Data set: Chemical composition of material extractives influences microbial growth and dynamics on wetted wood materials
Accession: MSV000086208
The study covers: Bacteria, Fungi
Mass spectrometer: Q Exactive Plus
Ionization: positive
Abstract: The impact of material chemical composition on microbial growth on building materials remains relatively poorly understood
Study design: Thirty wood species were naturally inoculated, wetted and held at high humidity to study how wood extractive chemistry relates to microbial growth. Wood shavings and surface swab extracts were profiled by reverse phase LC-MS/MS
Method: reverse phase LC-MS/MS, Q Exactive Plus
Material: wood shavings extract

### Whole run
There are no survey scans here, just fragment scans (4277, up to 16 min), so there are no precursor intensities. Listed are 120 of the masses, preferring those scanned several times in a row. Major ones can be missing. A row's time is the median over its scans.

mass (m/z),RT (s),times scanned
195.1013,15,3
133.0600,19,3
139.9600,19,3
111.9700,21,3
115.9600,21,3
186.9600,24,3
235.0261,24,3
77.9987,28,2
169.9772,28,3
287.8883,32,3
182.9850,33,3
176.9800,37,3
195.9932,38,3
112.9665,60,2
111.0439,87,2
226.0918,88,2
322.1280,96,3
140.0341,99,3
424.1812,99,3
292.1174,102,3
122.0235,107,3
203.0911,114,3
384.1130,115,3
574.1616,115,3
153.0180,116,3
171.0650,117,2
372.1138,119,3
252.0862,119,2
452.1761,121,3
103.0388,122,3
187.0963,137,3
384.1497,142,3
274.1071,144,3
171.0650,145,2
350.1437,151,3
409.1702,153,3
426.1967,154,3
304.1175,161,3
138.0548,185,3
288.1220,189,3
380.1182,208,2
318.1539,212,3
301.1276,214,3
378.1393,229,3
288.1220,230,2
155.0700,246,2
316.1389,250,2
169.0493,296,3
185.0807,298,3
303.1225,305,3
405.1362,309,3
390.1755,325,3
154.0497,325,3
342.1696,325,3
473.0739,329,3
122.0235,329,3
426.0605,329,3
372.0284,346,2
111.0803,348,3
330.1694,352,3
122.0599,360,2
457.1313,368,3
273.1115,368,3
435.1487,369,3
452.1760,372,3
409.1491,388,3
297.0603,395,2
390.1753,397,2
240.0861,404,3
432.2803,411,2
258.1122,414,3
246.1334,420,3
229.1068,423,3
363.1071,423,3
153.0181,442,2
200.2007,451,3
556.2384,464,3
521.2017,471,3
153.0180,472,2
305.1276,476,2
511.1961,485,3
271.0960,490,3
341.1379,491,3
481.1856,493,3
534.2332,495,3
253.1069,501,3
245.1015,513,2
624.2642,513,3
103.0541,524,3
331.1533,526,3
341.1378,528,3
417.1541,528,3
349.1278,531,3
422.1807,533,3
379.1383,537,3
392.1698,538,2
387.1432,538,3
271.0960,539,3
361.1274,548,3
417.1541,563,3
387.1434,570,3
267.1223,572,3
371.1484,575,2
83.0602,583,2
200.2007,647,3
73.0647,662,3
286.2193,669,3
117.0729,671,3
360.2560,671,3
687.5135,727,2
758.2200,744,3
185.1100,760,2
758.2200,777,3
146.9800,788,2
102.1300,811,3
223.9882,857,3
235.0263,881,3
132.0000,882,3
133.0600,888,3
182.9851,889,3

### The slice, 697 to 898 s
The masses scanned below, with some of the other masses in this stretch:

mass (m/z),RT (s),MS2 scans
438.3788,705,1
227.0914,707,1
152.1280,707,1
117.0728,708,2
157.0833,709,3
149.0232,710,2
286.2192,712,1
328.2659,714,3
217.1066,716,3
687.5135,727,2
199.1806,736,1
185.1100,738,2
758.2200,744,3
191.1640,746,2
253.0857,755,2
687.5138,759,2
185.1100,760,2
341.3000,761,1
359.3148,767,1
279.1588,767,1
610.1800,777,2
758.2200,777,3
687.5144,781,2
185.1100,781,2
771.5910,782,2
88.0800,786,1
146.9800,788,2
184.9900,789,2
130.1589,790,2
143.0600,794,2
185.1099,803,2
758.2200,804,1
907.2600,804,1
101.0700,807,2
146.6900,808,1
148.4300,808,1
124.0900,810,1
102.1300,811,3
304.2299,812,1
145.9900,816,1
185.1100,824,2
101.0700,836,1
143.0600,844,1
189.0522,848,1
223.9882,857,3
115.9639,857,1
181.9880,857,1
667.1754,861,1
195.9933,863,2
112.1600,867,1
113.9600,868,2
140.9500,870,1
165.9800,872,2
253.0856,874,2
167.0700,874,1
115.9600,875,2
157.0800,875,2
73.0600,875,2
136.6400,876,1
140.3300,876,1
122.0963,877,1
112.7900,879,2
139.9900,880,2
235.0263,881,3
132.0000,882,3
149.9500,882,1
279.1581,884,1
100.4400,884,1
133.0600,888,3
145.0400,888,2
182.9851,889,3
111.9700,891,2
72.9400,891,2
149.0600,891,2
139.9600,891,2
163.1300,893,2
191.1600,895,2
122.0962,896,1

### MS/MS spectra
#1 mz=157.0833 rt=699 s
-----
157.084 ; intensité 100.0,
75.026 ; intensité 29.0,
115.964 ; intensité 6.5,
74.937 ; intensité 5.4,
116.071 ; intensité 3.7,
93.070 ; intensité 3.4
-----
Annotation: Tentative composition C6H14NaO3+. This ion alone may not settle the call.

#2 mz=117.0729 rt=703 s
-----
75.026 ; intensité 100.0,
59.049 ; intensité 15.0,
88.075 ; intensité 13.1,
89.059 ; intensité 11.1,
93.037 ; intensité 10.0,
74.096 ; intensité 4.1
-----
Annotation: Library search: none. Formula: undetermined. Precursor loses C3H6 to 75.026.

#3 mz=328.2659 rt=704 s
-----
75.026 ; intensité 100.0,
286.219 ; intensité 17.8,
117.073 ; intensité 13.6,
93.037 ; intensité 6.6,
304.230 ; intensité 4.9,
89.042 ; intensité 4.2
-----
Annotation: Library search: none. Formula candidates: C19H38NOS+, score 0.10. Precursor loses C3H6 to 286.219.

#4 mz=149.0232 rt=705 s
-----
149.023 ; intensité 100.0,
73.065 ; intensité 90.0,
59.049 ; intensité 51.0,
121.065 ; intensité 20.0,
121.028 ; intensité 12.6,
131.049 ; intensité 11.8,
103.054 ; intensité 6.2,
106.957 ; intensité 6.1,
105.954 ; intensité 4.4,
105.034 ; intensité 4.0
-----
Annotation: Ion formula C8H5O3+; adduct and structure open. This scan alone may not settle the call.

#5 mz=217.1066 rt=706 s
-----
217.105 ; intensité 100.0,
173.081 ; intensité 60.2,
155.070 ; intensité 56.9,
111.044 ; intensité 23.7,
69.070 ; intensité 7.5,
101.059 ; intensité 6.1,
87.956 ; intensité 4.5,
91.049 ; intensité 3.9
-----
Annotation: [M+H]+ of C10H16O5; best candidate, uncertain: Lactone G (AA-DEG), O=C1CCCCC(=O)OCCOCCO1.
Fragment ions:
69.070: C5H9+
101.059: C5H9O2+
111.044: C6H7O2+
155.070: C8H11O3+ loss of C2H6O2
173.081: C8H13O4+ loss of C2H4O
217.105: precursor
Structure candidates, most likely first:
Lactone G (AA-DEG), O=C1CCCCC(=O)OCCOCCO1 as [M+H]+ (0.66)
bis(2-hydroxyethyl) hexanedioate, O=C(CCCCC(=O)OCCO)OCCO as [M+H-H2O]+ (0.07)
6-[2-(2-hydroxyethoxy)ethoxy]-6-oxohexanoic acid, O=C(O)CCCCC(=O)OCCOCCO as [M+H-H2O]+ (0.06)
something else (0.21)

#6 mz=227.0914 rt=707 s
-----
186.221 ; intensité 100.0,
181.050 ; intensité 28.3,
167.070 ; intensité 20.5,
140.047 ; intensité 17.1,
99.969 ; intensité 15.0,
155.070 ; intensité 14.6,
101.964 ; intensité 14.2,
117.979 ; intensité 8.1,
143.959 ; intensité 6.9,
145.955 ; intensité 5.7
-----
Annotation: C11H15O5+; most likely C11H14O5 as [M+H]+. No structure assigned. Much of the strong signal is not assigned to this ion.

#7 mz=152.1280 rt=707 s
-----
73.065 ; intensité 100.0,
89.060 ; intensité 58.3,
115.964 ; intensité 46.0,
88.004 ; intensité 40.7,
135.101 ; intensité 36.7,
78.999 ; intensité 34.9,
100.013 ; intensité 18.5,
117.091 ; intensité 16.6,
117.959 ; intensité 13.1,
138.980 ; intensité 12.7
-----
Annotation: [M+NH4]+ of C6H14O3; best candidate, uncertain: 2-(2-Ethoxyethoxy)ethanol, CCOCCOCCO. Class: Organooxygen compounds.
Fragment ions:
73.065: C4H9O+
89.060: C4H9O2+
117.091: C6H13O2+ loss of H2O + NH3
135.101: C6H15O3+ loss of NH3
Structure candidates for C6H14O3 [M+NH4]+, most likely first:
2-(2-Ethoxyethoxy)ethanol, CCOCCOCCO (0.58)
something else (0.42)

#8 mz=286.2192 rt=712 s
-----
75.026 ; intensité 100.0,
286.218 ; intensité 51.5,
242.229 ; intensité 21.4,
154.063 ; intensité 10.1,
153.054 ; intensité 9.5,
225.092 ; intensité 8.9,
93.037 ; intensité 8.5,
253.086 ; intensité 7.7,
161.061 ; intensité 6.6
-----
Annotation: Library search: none. Formula candidates: C16H32NOS+, score 0.41. Precursor loses CO2 to 242.229.

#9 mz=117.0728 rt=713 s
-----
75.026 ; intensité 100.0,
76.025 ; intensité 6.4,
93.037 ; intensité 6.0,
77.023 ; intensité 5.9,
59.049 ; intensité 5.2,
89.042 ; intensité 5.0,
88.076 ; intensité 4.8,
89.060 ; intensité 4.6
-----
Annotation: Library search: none. Formula candidates: C6H13S+, score 0.12. Precursor loses C3H6 to 75.026.

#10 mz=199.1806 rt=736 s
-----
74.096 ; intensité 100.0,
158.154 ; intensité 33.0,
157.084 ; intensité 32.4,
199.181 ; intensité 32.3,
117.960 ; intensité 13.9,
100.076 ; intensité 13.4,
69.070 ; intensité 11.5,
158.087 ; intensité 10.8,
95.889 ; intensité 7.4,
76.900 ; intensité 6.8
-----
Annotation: Ion formula C11H23N2O+; adduct and structure open.
Fragment ions:
69.070: C5H9+
74.096: C4H12N+
100.076: C5H10NO+ loss of C6H13N
158.154: C9H20NO+ loss of C2H3N
199.181: precursor

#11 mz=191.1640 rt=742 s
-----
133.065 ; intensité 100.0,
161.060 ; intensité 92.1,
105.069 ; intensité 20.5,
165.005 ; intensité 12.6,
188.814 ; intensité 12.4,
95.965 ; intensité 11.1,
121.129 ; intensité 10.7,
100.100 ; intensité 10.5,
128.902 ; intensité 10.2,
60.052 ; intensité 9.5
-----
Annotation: Ion formula C10H23O3+; adduct and structure open. This scan alone may not settle the call. Much of the strong signal is not assigned to this ion.

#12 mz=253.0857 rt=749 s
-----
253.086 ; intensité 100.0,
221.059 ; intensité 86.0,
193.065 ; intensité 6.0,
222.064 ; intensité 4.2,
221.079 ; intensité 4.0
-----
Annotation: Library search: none. Formula candidates: C16H13O3+, score 0.48. Precursor loses CH4O to 221.059.

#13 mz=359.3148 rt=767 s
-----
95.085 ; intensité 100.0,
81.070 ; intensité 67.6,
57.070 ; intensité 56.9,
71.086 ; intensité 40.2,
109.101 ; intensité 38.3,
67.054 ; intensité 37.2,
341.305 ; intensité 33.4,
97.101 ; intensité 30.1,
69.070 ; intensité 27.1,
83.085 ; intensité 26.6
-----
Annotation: Lipid MG 18:0 (C21H42O4, [M+H]+), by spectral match. Branching and the place of the chain on the backbone are not determined. Belongs to monoacylglycerol.
Fragment ions:
57.070: C4H9+
67.054: C5H7+
69.070: C5H9+
71.086: C5H11+
81.070: C6H9+
83.085: C6H11+
95.085: C7H11+
97.101: C7H13+
109.101: C8H13+
341.305: C21H41O3+ loss of H2O

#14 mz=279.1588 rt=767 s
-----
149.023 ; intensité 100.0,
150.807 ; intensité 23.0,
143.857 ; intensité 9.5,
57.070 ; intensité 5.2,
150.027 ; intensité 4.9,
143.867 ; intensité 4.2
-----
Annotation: C16H23O4+; most likely C16H22O4 as [M+H]+. No structure assigned. Class: Benzene and substituted derivatives.
Fragment ions:
57.070: C4H9+
149.023: C8H5O3+

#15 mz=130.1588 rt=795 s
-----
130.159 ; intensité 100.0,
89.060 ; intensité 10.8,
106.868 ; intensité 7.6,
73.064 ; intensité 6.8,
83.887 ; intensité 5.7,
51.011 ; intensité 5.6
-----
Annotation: Tentative composition C8H20N+.

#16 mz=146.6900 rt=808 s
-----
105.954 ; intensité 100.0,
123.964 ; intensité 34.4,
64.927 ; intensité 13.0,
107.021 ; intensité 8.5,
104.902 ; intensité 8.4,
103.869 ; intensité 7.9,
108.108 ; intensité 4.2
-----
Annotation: Likely inorganic or metal-containing ion.

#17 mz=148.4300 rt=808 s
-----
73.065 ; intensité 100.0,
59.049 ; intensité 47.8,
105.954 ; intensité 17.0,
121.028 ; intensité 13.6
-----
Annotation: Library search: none. Formula: undetermined.

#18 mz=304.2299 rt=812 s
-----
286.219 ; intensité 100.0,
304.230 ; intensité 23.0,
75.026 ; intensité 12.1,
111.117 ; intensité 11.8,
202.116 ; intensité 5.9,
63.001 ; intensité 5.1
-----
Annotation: Level 4: C16H34NO2S+.
Fragment ions:
75.026: C3H7S+
111.117: C8H15+
286.219: C16H32NOS+ loss of H2O
304.230: precursor

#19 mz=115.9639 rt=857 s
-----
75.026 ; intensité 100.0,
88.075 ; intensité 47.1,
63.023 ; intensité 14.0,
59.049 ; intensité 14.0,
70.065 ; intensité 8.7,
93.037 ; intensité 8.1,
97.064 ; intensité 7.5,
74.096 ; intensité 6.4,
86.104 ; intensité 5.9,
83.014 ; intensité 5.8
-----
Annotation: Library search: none. Formula: undetermined.

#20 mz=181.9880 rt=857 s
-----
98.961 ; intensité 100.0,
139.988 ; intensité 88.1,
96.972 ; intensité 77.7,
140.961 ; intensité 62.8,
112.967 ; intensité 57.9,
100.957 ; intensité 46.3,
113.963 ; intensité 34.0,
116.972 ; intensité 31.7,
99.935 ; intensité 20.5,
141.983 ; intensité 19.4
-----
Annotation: Likely inorganic or metal-containing ion.

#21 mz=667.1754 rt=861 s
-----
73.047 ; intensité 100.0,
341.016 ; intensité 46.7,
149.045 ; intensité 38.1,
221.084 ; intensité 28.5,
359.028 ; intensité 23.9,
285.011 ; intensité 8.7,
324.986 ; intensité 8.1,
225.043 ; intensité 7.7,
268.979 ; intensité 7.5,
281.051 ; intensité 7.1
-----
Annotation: Likely siloxane background ion.

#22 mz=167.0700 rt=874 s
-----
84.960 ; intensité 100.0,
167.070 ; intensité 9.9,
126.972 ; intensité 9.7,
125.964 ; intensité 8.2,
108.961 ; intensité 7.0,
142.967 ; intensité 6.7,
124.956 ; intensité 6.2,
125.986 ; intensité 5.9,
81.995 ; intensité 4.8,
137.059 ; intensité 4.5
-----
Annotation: Tentative composition C9H11O3+. This ion alone may not settle the call. Much of the strong signal is not assigned to this ion.

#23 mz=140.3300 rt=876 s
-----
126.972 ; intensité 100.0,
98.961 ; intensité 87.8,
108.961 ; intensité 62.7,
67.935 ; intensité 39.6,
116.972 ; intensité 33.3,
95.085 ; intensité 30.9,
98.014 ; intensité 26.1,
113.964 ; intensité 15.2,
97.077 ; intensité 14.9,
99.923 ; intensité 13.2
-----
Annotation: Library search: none. Formula: undetermined.

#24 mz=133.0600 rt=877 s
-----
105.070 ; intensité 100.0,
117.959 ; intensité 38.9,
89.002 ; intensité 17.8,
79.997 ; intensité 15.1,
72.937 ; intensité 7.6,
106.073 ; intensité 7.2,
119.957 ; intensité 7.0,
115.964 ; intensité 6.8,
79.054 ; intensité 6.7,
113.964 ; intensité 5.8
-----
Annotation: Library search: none. Formula: undetermined.

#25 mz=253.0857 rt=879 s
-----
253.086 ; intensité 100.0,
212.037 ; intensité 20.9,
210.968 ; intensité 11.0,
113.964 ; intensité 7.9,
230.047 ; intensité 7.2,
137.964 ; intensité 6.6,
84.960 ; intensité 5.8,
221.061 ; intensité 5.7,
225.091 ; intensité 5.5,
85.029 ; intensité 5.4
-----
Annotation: Ion formula C16H13O3+; adduct and structure open. This scan alone may not settle the call.

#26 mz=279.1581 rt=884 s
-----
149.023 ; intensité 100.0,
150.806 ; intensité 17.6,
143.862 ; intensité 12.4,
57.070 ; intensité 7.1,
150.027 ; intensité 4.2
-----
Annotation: C16H23O4+; most likely C16H22O4 as [M+H]+. No structure assigned. Class: Benzene and substituted derivatives.
Fragment ions:
57.070: C4H9+
149.023: C8H5O3+
Structure candidates for C16H22O4 [M+H]+, most likely first:
Dibutyl phthalate, CCCCOC(=O)c1ccccc1C(=O)OCCCC (0.39)
Diisobutyl phthalate, CC(C)COC(=O)c1ccccc1C(=O)OCC(C)C (0.04)
something else (0.57)

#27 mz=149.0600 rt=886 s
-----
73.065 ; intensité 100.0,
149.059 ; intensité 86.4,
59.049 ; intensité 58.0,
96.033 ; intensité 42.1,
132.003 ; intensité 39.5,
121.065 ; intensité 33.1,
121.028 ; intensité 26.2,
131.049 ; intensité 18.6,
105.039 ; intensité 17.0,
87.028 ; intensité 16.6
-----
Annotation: Ion formula C9H9O2+; adduct and structure open.

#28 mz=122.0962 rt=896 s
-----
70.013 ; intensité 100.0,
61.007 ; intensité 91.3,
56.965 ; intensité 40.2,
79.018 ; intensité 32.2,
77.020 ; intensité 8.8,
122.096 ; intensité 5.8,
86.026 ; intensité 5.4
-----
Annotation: Tentative composition C8H12N+. This spectrum alone may not be enough to confirm it. Much of the strong signal is not assigned to this ion.

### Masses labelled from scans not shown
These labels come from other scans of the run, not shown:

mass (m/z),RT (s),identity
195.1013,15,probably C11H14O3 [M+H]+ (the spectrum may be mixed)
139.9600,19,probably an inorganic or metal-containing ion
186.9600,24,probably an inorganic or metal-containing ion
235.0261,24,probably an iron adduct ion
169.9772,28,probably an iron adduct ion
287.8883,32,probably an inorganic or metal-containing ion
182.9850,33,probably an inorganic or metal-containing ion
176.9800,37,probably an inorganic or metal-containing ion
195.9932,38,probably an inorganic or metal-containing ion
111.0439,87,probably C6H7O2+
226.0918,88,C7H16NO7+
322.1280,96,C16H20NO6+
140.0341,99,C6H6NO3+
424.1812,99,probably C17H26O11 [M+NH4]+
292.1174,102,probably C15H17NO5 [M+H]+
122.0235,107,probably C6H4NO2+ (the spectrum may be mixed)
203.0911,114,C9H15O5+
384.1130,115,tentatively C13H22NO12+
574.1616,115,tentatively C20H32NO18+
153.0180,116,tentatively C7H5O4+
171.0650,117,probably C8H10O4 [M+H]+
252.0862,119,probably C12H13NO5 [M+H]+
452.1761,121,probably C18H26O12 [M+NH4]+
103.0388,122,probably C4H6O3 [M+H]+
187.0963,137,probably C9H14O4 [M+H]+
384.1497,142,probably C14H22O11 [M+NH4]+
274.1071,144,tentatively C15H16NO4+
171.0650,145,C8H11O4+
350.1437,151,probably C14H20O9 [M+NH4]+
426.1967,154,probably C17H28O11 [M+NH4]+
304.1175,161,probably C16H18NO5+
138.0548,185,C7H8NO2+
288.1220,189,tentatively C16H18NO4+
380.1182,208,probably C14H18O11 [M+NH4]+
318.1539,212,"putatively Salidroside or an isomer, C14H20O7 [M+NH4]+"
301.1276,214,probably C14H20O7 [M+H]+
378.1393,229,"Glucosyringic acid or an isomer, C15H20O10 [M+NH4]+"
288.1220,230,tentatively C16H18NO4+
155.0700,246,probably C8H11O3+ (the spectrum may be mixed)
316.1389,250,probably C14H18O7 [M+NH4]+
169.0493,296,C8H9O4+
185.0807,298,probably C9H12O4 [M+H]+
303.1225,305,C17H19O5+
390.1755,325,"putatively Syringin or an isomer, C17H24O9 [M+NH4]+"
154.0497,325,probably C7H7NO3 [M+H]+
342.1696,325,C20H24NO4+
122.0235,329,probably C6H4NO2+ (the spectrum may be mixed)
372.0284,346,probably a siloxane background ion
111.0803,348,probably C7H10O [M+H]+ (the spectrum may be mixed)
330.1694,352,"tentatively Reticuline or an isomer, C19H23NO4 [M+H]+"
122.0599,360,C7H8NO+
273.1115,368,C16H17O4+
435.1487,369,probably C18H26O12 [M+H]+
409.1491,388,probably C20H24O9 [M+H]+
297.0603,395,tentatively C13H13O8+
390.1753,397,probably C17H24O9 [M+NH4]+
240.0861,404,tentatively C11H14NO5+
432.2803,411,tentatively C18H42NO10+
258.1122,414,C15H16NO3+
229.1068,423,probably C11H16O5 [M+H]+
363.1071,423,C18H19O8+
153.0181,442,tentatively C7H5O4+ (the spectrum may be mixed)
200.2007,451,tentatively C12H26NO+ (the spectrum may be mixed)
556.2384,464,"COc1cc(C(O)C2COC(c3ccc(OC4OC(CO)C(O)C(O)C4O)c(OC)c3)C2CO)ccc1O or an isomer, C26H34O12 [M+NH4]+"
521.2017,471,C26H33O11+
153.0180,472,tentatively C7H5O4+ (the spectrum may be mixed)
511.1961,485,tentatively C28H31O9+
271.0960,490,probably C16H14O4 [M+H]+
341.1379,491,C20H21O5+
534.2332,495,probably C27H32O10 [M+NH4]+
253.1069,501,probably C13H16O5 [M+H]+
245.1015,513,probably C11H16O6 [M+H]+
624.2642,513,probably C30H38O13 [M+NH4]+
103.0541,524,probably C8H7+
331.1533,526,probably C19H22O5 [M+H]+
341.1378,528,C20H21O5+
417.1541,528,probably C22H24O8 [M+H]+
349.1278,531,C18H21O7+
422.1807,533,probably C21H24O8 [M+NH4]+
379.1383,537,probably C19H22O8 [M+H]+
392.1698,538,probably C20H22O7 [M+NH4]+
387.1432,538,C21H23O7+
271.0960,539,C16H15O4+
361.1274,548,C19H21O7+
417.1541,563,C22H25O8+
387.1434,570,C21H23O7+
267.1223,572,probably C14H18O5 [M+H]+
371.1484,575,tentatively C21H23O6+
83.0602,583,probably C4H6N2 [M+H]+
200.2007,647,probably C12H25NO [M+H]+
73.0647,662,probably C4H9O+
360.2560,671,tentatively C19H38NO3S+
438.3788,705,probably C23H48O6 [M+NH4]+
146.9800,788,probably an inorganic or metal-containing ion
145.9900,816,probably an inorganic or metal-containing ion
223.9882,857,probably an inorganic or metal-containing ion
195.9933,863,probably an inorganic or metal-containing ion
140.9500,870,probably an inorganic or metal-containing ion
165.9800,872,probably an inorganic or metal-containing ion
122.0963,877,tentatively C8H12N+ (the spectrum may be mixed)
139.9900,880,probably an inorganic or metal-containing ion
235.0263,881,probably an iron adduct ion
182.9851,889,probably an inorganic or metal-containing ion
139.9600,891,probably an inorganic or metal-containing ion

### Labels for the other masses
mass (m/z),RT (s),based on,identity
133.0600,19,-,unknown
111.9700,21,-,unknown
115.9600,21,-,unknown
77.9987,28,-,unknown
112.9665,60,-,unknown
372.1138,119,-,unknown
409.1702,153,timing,probably [M+H]+ of the molecule that gives 426.1967 (C17H28O11)
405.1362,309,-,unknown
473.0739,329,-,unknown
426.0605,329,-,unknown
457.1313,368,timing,probably [M+Na]+ of the molecule that gives 435.1487 (C18H26O12)
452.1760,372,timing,probably [M+NH4]+ of the molecule that gives 435.1487 (C18H26O12)
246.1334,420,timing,probably [M+NH4]+ of the molecule that gives 229.1068 (C11H16O5)
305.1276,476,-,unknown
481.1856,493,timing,probably [M+H-2H2O]+ of the molecule that gives 534.2332 (C27H32O10)
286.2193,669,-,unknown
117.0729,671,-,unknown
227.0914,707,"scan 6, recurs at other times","probably C11H14O5 [M+H]+ (the spectrum may be mixed) (perhaps background, or a peak's tail)"
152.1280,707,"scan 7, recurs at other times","tentatively 2-(2-Ethoxyethoxy)ethanol, C6H14O3 [M+NH4]+, usually a lab contaminant (perhaps background, or a peak's tail)"
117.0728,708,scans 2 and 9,unknown
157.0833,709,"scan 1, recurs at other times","tentatively C6H14NaO3+ (perhaps background, or a peak's tail)"
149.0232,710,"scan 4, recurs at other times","probably C8H5O3+ (perhaps background, or a peak's tail)"
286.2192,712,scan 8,unknown
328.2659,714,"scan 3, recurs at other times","unknown (perhaps background, or a peak's tail)"
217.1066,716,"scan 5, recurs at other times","tentatively Lactone G (AA-DEG), C10H16O5 [M+H]+, usually a lab contaminant (perhaps background, or a peak's tail)"
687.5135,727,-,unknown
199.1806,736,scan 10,C11H23N2O+
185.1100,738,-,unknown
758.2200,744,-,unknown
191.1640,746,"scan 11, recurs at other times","probably C10H23O3+ (the spectrum may be mixed) (perhaps background, or a peak's tail)"
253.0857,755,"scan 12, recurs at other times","unknown (perhaps background, or a peak's tail)"
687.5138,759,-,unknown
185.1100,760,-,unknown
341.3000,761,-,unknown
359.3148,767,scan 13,"putatively MG 18:0, C21H42O4 [M+H]+"
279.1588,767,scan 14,probably C16H22O4 [M+H]+
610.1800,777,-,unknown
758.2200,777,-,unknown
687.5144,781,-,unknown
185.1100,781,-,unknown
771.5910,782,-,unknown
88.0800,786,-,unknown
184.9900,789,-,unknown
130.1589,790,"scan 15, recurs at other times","tentatively C8H20N+ (perhaps background, or a peak's tail)"
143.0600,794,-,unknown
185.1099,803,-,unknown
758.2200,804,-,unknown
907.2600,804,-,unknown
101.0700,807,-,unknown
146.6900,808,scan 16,probably an inorganic or metal-containing ion
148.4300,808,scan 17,unknown
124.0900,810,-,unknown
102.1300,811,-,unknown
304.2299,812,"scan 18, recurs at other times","C16H34NO2S+ (perhaps background, or a peak's tail)"
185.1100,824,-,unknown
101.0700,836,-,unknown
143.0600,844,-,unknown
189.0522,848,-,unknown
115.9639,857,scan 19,unknown
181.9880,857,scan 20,probably an inorganic or metal-containing ion
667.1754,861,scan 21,probably a siloxane background ion
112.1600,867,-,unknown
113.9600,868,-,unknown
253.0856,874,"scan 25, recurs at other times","probably C16H13O3+ (perhaps background, or a peak's tail)"
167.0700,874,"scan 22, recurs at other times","tentatively C9H11O3+ (the spectrum may be mixed) (perhaps background, or a peak's tail)"
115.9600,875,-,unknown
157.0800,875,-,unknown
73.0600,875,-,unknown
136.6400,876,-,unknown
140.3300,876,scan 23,unknown
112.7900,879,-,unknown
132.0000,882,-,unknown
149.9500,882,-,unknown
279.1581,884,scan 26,probably C16H22O4 [M+H]+
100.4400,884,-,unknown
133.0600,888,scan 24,unknown
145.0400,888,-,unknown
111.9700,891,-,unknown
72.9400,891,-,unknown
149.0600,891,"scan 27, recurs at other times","probably C9H9O2+ (perhaps background, or a peak's tail)"
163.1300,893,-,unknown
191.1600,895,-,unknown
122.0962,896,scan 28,tentatively C8H12N+ (the spectrum may be mixed)

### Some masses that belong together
- At 154 s, 2 masses probably come from one molecule, C17H28O11: 426.1967 [M+NH4]+ and 409.1702 [M+H]+.
- At 369 s, 3 masses probably come from one molecule, C18H26O12: 435.1487 [M+H]+, 457.1313 [M+Na]+ and 452.1760 [M+NH4]+.
- At 423 s, 2 masses probably come from one molecule, C11H16O5: 229.1068 [M+H]+ and 246.1334 [M+NH4]+.
- At 495 s, 2 masses probably come from one molecule, C27H32O10: 534.2332 [M+NH4]+ and 481.1856 [M+H-2H2O]+.